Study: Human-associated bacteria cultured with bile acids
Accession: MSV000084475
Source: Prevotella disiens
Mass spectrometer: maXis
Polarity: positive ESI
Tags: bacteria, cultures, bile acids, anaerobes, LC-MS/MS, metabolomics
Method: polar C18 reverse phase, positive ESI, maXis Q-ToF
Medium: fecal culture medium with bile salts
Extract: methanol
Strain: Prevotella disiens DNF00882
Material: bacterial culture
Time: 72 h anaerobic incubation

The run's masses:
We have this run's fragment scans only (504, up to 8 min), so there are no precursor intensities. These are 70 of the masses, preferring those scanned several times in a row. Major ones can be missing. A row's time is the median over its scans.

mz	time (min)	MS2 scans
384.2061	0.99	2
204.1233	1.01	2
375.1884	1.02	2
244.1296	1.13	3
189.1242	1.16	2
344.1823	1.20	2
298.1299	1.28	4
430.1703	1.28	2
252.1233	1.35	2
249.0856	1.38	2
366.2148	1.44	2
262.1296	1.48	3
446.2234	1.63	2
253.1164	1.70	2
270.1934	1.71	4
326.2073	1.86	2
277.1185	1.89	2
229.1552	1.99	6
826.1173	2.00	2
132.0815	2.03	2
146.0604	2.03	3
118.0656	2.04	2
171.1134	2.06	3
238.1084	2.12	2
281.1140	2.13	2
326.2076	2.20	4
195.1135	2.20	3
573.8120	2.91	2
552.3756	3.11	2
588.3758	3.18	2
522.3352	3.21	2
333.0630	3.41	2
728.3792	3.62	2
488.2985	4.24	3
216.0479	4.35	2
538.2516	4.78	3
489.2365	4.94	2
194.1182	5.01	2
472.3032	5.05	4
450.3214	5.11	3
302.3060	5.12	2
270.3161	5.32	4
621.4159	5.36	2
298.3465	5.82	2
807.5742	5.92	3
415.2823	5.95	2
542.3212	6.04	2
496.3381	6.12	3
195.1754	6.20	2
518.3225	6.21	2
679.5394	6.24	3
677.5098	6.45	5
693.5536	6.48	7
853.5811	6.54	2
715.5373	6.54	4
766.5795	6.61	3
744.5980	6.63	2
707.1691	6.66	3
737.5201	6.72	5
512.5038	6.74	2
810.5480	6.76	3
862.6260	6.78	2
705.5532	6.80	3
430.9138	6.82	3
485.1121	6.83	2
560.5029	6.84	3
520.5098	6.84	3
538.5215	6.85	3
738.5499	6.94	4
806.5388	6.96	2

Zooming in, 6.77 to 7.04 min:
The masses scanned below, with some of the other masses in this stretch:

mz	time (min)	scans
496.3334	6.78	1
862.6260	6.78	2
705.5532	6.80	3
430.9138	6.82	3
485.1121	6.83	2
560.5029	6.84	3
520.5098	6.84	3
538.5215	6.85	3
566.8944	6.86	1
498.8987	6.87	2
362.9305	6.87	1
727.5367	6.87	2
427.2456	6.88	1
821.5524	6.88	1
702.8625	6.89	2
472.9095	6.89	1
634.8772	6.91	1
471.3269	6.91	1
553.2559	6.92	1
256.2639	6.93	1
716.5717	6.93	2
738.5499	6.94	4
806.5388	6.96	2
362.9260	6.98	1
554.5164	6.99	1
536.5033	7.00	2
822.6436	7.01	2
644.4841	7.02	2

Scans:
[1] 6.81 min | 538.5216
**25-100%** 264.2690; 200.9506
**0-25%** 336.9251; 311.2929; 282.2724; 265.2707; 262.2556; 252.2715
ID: A weak lead: Cer 34:1;O2, C34H67NO3, [M+H]+.
Peak formulas, by exact mass: 262.2556 C18H32N+; 264.2690 C18H34N+

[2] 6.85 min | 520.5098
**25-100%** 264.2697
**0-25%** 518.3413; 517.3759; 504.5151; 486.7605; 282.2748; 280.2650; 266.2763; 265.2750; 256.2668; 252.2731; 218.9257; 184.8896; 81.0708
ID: Comes out with scan 1, and the two masses fit one molecule, C34H67NO3, as [M+H]+ there and [M+H-H2O]+ here. That would make the ion C34H66NO2+.
Peak formulas, by exact mass: 81.0708 C6H9+; 264.2697 C18H34N+; 280.2650 C18H34NO+

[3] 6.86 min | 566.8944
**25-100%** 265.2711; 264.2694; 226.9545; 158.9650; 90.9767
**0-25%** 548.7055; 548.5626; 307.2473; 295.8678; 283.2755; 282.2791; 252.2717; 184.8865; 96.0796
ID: Likely salt cluster ion: C8O8F12Na5+. This scan alone may not settle the call.

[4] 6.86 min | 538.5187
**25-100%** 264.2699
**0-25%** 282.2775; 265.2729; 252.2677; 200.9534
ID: ceramide; Cer 18:1;O2/16:0; C34H67NO3; [M+H]+. Double-bond positions are not determined.
Peak formulas, by exact mass: 252.2677 C17H34N+; 264.2699 C18H34N+

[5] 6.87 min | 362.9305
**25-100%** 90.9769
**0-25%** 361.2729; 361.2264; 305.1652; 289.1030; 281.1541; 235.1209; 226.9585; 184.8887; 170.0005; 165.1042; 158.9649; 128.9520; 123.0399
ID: Likely salt cluster ion: C2H9O10SNa6+.

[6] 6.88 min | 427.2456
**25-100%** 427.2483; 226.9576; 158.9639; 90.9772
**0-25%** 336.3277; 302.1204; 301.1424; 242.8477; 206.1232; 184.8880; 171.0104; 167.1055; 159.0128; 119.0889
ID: Tentative composition C24H36NaO5+. This scan alone may not settle the call. Much of the strong signal is not assigned to this ion.

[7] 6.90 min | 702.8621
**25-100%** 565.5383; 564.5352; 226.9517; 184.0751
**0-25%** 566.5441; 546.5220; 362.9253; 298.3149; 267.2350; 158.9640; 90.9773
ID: Reads as salt cluster ion. This scan alone may not settle the call.

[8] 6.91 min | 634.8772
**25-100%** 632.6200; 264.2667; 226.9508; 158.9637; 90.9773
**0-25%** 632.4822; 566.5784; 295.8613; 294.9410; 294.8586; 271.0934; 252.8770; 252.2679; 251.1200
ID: Reads as salt cluster ion. This scan alone may not settle the call.

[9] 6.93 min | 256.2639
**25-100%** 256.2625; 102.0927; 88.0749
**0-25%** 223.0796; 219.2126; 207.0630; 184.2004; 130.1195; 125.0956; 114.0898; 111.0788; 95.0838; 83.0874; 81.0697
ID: Ion C16H34NO+, likely [M+H]+ of C16H33NO; structure open.

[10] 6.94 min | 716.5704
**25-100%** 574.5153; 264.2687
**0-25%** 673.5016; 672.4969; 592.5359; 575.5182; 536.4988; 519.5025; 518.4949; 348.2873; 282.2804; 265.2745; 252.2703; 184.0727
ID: Ion C40H78NO9+, likely [M+H]+ of C40H77NO9; structure open.
Peak formulas, by exact mass: 252.2703 C17H34N+; 264.2687 C18H34N+; 282.2804 C18H36NO+; 518.4949 C34H64NO2+ (C6H14O7 lost); 592.5359 C37H70NO4+ (C3H8O5 lost)

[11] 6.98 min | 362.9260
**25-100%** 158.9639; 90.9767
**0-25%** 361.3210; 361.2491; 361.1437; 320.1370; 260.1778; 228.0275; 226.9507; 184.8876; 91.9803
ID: Reads as salt cluster ion.

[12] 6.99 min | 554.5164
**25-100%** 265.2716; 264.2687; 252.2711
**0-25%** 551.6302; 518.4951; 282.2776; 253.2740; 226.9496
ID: Ion C34H68NO4+, likely [M+H]+ of C34H67NO4; structure open.
Peak formulas, by exact mass: 252.2711 C17H34N+; 264.2687 C18H34N+; 518.4951 C34H64NO2+ (2 H2O lost)

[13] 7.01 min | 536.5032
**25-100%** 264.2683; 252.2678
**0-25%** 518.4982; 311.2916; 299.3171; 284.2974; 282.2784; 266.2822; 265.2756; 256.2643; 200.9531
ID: Elutes with scan 12, and together they fit one molecule, C34H67NO4, as [M+H]+ there and [M+H-H2O]+ here. Going by this scan only: [M+H]+ of Cer 18:1;O2/16:1, C34H65NO3 (rule-based lipid annotation). Double-bond positions are not determined.
Peak formulas, by exact mass: 252.2678 C17H34N+; 256.2643 C16H34NO+; 264.2683 C18H34N+; 282.2784 C18H36NO+; 284.2974 C18H38NO+; 518.4982 C34H64NO2+ (H2O lost)

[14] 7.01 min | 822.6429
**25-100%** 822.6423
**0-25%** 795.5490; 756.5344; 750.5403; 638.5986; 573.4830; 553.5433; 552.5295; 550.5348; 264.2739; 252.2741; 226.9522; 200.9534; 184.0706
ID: Tentative composition C48H89NO7P+. This scan alone may not settle the call.

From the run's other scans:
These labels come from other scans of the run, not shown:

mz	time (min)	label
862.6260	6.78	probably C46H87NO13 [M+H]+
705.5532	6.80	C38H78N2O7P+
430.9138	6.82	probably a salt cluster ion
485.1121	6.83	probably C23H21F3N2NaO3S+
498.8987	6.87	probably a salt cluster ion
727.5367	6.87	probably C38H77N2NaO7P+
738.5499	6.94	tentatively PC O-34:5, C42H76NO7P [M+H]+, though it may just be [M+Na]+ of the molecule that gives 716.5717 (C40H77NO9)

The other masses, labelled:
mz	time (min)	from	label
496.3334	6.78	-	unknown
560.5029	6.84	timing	probably [M+Na]+ of the molecule that gives 538.5215 (Cer 18:1;O2/16:0)
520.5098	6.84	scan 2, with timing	probably [M+H-H2O]+ of the molecule that gives 538.5215 (Cer 18:1;O2/16:0)
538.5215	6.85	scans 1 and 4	Cer 18:1;O2/16:0, C34H67NO3 [M+H]+
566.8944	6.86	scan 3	probably a salt cluster ion
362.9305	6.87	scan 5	probably a salt cluster ion
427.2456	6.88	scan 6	tentatively C24H36NaO5+ (the spectrum may be mixed)
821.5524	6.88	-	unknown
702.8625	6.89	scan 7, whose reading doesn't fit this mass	unknown
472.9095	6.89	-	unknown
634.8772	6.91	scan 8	probably a salt cluster ion
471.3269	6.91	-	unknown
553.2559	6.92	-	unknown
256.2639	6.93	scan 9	probably C16H33NO [M+H]+
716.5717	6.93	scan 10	probably C40H77NO9 [M+H]+
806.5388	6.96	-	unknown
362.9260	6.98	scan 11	probably a salt cluster ion
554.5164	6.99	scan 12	probably C34H67NO4 [M+H]+
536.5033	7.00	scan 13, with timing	Cer 18:1;O2/16:1, C34H65NO3 [M+H]+, though it may just be [M+H-H2O]+ of the molecule that gives 554.5164 (C34H67NO4)
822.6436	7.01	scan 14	tentatively C48H89NO7P+
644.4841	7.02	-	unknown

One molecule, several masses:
- At 6.85 min, 3 masses probably come from one molecule, Cer 18:1;O2/16:0 (C34H67NO3): 538.5215 [M+H]+, 560.5029 [M+Na]+ and 520.5098 [M+H-H2O]+.